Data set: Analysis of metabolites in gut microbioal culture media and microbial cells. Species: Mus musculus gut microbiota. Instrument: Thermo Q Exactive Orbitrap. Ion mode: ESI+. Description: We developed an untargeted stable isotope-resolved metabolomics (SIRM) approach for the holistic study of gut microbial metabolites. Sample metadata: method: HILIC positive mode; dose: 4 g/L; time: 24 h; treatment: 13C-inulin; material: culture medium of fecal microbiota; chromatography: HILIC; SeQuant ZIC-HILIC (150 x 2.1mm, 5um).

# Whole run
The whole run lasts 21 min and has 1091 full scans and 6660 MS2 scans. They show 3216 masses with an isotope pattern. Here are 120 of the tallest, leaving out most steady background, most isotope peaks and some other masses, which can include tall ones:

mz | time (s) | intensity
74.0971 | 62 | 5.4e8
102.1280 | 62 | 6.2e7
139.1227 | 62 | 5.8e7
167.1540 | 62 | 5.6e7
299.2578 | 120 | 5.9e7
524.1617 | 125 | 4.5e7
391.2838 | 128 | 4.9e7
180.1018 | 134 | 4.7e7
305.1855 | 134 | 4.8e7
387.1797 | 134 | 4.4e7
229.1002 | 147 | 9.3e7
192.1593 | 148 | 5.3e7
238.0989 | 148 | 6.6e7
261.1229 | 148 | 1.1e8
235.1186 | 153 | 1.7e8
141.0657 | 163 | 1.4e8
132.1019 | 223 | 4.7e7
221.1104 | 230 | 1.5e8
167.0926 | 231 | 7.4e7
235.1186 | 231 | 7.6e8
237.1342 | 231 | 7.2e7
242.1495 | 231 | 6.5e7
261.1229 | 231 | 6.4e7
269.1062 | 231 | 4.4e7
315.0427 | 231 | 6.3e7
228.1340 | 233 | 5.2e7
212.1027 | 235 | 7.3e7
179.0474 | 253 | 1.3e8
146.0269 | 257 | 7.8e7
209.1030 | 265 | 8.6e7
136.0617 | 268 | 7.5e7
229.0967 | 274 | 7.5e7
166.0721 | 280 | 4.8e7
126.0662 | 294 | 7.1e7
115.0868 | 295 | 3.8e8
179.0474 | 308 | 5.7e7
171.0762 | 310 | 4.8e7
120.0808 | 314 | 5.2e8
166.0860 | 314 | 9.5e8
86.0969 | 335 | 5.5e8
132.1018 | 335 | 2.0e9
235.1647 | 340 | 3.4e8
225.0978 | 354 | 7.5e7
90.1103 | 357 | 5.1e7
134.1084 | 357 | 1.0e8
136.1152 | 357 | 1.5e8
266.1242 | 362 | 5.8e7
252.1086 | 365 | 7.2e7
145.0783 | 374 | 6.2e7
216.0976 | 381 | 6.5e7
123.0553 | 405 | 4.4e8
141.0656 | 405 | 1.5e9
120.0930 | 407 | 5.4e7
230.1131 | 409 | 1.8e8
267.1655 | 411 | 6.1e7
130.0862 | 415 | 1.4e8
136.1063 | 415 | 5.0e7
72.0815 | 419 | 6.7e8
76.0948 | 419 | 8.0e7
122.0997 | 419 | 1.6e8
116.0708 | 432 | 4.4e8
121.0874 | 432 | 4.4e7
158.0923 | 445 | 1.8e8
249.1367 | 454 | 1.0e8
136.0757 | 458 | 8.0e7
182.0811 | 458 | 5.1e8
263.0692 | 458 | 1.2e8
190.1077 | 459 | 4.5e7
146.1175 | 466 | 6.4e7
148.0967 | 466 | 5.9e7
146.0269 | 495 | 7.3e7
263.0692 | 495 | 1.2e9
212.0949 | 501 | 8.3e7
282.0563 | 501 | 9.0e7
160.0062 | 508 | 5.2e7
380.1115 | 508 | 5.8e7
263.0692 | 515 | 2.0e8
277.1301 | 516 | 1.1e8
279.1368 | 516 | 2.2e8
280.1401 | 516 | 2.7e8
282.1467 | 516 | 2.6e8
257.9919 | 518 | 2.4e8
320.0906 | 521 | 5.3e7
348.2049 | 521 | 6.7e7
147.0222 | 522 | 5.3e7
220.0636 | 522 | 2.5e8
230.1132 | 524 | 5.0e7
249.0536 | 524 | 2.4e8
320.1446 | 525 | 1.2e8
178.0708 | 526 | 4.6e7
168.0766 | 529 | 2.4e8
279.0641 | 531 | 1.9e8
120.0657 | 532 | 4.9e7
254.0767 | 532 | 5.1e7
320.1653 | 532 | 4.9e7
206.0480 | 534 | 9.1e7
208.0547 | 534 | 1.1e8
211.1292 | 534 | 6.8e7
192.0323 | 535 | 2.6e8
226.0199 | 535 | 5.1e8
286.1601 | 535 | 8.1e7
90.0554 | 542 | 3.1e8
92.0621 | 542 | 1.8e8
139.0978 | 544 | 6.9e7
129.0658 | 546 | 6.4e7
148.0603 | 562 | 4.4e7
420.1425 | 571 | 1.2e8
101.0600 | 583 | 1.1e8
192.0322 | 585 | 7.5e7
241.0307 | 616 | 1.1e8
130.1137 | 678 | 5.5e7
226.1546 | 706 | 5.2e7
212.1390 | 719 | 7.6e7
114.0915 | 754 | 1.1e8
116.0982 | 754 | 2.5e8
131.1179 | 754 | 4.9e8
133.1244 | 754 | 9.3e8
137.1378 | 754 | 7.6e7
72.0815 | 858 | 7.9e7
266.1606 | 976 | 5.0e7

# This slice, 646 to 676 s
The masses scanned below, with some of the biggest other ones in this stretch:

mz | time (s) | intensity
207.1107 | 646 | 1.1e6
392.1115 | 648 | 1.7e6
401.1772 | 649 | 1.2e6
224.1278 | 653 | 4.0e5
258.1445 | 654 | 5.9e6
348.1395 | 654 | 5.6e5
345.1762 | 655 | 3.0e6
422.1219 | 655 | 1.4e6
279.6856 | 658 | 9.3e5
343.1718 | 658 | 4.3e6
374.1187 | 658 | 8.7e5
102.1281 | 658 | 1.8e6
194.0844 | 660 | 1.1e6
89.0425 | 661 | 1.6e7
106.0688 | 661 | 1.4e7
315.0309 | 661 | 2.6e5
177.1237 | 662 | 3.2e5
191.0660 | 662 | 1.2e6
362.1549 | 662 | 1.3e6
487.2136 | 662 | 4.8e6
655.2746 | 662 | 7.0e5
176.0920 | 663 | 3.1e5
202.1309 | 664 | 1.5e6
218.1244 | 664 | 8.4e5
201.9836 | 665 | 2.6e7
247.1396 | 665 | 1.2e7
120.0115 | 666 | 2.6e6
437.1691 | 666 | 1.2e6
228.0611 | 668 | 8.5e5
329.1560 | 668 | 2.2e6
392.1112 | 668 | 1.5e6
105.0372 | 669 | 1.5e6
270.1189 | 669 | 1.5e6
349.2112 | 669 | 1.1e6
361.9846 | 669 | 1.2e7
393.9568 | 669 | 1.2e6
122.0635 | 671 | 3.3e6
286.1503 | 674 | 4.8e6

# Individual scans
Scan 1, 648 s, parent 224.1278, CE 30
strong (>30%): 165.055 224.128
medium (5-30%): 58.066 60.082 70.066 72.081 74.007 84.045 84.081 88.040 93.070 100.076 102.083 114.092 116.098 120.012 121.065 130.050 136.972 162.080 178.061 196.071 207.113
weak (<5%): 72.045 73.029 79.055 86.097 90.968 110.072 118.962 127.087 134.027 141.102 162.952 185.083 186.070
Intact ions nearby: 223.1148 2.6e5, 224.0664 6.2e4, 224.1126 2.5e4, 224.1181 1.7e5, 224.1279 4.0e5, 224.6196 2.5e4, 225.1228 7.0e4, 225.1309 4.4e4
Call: Tentative composition C12H18NO3+. Estimated probability 0.83.
Fragment ions: 58.066: C3H8N+ | 60.082: C3H10N+ | 70.066: C4H8N+ | 72.045: C3H6NO+ | 72.081: C4H10N+ | 73.029: C3H5O2+ | 79.055: C6H7+ | 84.045: C4H6NO+ | 84.081: C5H10N+ | 86.097: C5H12N+ | 88.040: C3H6NO2+ | 93.070: C7H9+ | 100.076: C5H10NO+ | 114.092: C6H12NO+ | 121.065: C8H9O+ | 130.050: C5H8NO3+ (loss of C7H10) | 165.055: C9H9O3+ (loss of C3H9N) | 224.128: C12H18NO3+ precursor

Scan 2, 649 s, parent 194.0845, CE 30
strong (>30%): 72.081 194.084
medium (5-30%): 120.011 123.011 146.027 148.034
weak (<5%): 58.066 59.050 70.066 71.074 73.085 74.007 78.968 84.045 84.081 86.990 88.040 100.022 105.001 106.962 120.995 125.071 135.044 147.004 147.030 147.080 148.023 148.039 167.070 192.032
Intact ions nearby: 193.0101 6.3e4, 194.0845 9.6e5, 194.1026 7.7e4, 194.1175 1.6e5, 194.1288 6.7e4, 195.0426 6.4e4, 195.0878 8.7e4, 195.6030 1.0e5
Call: Tentative composition C7H16NO3S+. Estimated probability 0.82.
Fragment ions: 70.066: C4H8N+ | 72.081: C4H10N+ | 84.045: C4H6NO+ | 84.081: C5H10N+ | 88.040: C3H6NO2+ | 100.022: C4H6NS+ | 105.001: C3H5O2S+ (loss of C4H11NO) | 120.011: C3H6NO2S+ (loss of C4H10O) | 123.011: C3H7O3S+ (loss of C4H9N) | 146.027: C5H8NO2S+ | 194.084: C7H16NO3S+ precursor

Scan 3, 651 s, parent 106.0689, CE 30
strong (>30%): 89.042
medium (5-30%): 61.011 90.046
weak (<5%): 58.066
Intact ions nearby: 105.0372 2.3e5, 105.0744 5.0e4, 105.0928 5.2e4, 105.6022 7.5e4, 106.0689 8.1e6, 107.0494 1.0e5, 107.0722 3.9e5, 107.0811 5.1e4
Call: Ion formula C4H12NS+; adduct and structure open. Estimated probability 1.00. Likely class: Thioethers.
Fragment ions: 61.011: C2H5S+ (loss of C2H7N) | 89.042: C4H9S+ (loss of NH3)

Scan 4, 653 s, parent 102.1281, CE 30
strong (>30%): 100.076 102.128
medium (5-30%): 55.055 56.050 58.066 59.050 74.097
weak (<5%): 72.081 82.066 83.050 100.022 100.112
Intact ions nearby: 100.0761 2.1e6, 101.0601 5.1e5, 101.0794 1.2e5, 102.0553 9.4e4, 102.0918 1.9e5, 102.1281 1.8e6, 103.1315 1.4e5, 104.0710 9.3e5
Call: Tentative composition C6H16N+. The call may need more than this one scan.

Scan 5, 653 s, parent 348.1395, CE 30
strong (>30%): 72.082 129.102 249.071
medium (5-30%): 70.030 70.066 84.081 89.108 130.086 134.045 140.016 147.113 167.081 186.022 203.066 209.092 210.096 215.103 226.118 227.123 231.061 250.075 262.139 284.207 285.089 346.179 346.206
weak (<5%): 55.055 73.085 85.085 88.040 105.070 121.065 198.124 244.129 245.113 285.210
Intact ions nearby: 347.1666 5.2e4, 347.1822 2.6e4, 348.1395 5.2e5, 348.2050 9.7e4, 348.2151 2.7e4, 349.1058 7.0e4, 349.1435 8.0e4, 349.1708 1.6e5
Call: Tentatively Val-Asp-Asp, CC(C)C(N)C(=O)NC(CC(=O)O)C(=O)NC(CC(=O)O)C(=O)O or a related isomer (C13H21N3O8, [M+H]+). Estimated probability 0.50.
Fragment ions: 55.055: C4H7+ | 70.030: C3H4NO+ | 70.066: C4H8N+ | 72.082: C4H10N+ | 84.081: C5H10N+ | 88.040: C3H6NO2+ | 89.108: C4H13N2+ | 105.070: C8H9+ | 121.065: C8H9O+ | 129.102: C6H13N2O+ | 130.086: C6H12NO2+ | 134.045: C4H8NO4+ | 147.113: C6H15N2O2+ | 167.081: C8H11N2O2+ | 198.124: C9H16N3O2+ | 203.066: C7H11N2O5+ | 209.092: C10H13N2O3+ | 215.103: C9H15N2O4+ | 226.118: C10H16N3O3+ | 231.061: C8H11N2O6+ | 244.129: C10H18N3O4+ | 249.071: C8H13N2O7+ (loss of C5H9NO) | 262.139: C10H20N3O5+ (loss of C3H2O3)

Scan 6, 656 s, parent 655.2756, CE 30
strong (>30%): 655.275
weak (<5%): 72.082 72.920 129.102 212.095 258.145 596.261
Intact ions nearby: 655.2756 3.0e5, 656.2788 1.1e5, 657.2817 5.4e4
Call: Small ions: 129.102 C6H13N2O+, 72.082 C4H10N+.

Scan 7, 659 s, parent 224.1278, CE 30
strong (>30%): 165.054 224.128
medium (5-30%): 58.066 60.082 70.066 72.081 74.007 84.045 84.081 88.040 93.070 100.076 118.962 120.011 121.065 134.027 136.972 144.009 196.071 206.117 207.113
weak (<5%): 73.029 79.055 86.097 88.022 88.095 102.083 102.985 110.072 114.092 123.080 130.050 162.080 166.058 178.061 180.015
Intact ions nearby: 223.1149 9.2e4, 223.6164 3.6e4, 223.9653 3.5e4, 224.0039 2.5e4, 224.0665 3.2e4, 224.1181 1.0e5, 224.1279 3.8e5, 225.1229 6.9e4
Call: Ion formula C12H18NO3+; adduct and structure open. Estimated probability 0.94.
Fragment ions: 58.066: C3H8N+ | 60.082: C3H10N+ | 70.066: C4H8N+ | 72.081: C4H10N+ | 73.029: C3H5O2+ | 79.055: C6H7+ | 84.045: C4H6NO+ | 84.081: C5H10N+ | 86.097: C5H12N+ | 88.040: C3H6NO2+ | 93.070: C7H9+ | 100.076: C5H10NO+ | 114.092: C6H12NO+ | 121.065: C8H9O+ | 130.050: C5H8NO3+ (loss of C7H10) | 165.054: C9H9O3+ (loss of C3H9N) | 206.117: C12H16NO2+ (loss of H2O) | 224.128: C12H18NO3+ precursor

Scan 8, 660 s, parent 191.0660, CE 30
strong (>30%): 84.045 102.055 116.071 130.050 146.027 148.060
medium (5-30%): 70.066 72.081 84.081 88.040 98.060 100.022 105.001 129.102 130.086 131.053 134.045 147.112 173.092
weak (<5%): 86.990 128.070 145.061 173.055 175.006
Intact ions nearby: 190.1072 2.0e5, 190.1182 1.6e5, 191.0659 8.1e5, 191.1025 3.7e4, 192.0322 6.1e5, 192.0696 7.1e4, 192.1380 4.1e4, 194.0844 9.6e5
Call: Ion formula C6H11N2O5+; adduct and structure open. Estimated probability 1.00.
Fragment ions: 70.066: C4H8N+ | 72.081: C4H10N+ | 84.045: C4H6NO+ | 84.081: C5H10N+ | 88.040: C3H6NO2+ | 98.060: C5H8NO+ (loss of CH3NO4) | 102.055: C4H8NO2+ (loss of C2H3NO3) | 116.071: C5H10NO2+ (loss of CHNO3) | 130.050: C5H8NO3+ (loss of CH3NO2) | 134.045: C4H8NO4+ (loss of C2H3NO) | 148.060: C5H10NO4+ (loss of HNCO)

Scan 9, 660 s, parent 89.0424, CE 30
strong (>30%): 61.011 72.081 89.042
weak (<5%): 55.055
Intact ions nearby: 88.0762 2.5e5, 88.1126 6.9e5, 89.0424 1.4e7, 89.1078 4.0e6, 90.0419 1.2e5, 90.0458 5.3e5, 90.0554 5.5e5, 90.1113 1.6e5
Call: Appears at about the same time as scan 3, which has this ion among its fragments, so it may be a piece formed before the scan. From this scan alone: Mass differences fit C2H4 to 61.011.

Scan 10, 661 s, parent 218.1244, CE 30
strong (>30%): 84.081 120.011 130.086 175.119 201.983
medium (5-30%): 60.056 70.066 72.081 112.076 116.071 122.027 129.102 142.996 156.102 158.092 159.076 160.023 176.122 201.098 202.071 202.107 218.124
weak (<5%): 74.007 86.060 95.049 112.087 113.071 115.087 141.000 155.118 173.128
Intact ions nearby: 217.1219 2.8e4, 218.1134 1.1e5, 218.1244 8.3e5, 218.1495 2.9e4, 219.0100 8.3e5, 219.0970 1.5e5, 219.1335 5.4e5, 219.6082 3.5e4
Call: C7H16N5O3+; most likely C7H15N5O3 as [M+H]+. No structure assigned. Estimated probability 0.99. Likely class: Carboxylic acids and derivatives.
Fragment ions: 70.066: C4H8N+ | 72.081: C4H10N+ | 84.081: C5H10N+ | 113.071: C5H9N2O+ | 116.071: C5H10NO2+ | 129.102: C6H13N2O+ (loss of CH3N3O2) | 158.092: C6H12N3O2+ (loss of CH4N2O) | 159.076: C6H11N2O3+ (loss of CH5N3) | 175.119: C6H15N4O2+ (loss of HNCO) | 201.098: C7H13N4O3+ (loss of NH3) | 218.124: C7H16N5O3+ precursor

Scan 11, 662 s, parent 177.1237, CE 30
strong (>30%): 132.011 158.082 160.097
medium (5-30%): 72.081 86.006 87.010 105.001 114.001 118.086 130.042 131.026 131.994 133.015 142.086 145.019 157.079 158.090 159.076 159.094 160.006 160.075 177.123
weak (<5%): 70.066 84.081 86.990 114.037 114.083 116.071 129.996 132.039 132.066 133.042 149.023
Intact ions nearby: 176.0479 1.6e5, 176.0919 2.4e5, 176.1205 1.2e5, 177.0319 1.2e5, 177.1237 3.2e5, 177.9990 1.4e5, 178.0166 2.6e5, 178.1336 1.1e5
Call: Mass differences fit NH3 to 160.097. Small ions: 160.097 C7H14NO3+, 118.086 C5H12NO2+, 72.081 C4H10N+.

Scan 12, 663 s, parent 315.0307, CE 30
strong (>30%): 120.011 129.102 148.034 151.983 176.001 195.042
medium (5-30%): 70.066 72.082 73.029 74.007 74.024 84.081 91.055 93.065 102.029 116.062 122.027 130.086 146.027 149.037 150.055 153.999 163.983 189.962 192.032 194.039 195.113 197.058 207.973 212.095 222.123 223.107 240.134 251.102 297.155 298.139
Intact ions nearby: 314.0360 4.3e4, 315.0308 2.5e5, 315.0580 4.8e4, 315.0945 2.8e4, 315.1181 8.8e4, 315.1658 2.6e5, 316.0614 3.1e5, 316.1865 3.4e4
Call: Tentative composition C8H15N2O7S2+. Another ion of the same compound would help confirm this. Estimated probability 0.56. The spectrum may be mixed.
Fragment ions: 70.066: C4H8N+ | 72.082: C4H10N+ | 73.029: C3H5O2+ | 74.007: C2H4NS+ | 74.024: C2H4NO2+ | 84.081: C5H10N+ | 91.055: C7H7+ | 93.065: C2H9N2O2+ | 120.011: C3H6NO2S+ | 122.027: C3H8NO2S+ | 129.102: C6H13N2O+ | 130.086: C6H12NO2+ | 146.027: C5H8NO2S+ | 150.055: C8H8NO2+ | 176.001: C5H6NO4S+ | 189.962: C5H4NO3S2+ | 192.032: C6H10NO4S+ | 207.973: C5H6NO4S2+

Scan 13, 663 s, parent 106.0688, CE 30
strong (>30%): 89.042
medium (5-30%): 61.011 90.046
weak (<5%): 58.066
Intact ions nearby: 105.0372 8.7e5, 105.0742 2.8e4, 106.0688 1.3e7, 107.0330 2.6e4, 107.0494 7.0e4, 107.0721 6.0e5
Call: Ion formula C4H12NS+; adduct and structure open. Estimated probability 1.00. Likely class: Thioethers.
Fragment ions: 61.011: C2H5S+ (loss of C2H7N) | 89.042: C4H9S+ (loss of NH3)

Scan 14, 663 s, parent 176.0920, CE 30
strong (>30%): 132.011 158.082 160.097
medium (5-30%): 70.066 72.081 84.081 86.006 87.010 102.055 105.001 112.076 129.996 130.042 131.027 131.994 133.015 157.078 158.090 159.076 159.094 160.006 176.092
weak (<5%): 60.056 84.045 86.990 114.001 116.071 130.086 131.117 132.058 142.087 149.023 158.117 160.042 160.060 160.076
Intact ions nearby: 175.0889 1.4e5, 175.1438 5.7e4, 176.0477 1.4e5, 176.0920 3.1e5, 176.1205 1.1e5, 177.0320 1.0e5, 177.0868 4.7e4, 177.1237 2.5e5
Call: C7H14NO4+; most likely C7H13NO4 as [M+H]+. No structure assigned. The spectrum may be mixed.

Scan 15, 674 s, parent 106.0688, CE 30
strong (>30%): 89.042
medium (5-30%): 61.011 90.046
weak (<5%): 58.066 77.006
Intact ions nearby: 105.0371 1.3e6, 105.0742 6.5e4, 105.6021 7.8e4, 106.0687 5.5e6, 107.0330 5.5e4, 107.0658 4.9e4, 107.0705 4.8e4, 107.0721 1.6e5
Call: Ion formula C4H12NS+; adduct and structure open. Estimated probability 1.00. Likely class: Thioethers.
Fragment ions: 61.011: C2H5S+ (loss of C2H7N) | 89.042: C4H9S+ (loss of NH3)

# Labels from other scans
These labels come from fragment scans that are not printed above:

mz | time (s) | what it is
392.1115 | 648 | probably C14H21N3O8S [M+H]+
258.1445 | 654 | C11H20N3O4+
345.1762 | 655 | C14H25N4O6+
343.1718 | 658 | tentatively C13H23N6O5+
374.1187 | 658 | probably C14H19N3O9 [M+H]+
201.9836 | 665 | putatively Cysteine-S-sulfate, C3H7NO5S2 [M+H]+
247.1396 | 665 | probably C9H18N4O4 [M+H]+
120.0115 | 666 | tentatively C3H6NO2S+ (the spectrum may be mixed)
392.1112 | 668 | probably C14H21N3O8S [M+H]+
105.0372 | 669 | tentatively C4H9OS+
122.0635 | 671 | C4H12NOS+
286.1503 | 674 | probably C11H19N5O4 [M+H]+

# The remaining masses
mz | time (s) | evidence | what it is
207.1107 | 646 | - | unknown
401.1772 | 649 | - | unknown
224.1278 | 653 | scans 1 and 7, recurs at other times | tentatively C12H18NO3+ (perhaps background, or a peak's tail)
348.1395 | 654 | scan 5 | tentatively Val-Asp-Asp or an isomer, C13H21N3O8 [M+H]+
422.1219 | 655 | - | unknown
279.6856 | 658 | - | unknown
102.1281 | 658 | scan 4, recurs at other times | tentatively C6H16N+ (perhaps background, or a peak's tail)
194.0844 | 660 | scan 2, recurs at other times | tentatively C7H16NO3S+ (perhaps background, or a peak's tail)
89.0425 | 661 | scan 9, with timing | probably an in-source fragment of the molecule that gives 106.0688 (C4H12NS+)
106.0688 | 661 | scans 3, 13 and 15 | C4H12NS+
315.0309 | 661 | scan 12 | tentatively C8H15N2O7S2+ (the spectrum may be mixed)
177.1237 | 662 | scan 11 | unknown
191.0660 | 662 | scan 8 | C6H11N2O5+
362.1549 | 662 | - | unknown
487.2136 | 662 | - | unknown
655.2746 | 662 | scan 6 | unknown
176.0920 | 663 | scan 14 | probably C7H13NO4 [M+H]+ (the spectrum may be mixed)
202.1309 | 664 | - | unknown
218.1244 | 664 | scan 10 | probably C7H15N5O3 [M+H]+
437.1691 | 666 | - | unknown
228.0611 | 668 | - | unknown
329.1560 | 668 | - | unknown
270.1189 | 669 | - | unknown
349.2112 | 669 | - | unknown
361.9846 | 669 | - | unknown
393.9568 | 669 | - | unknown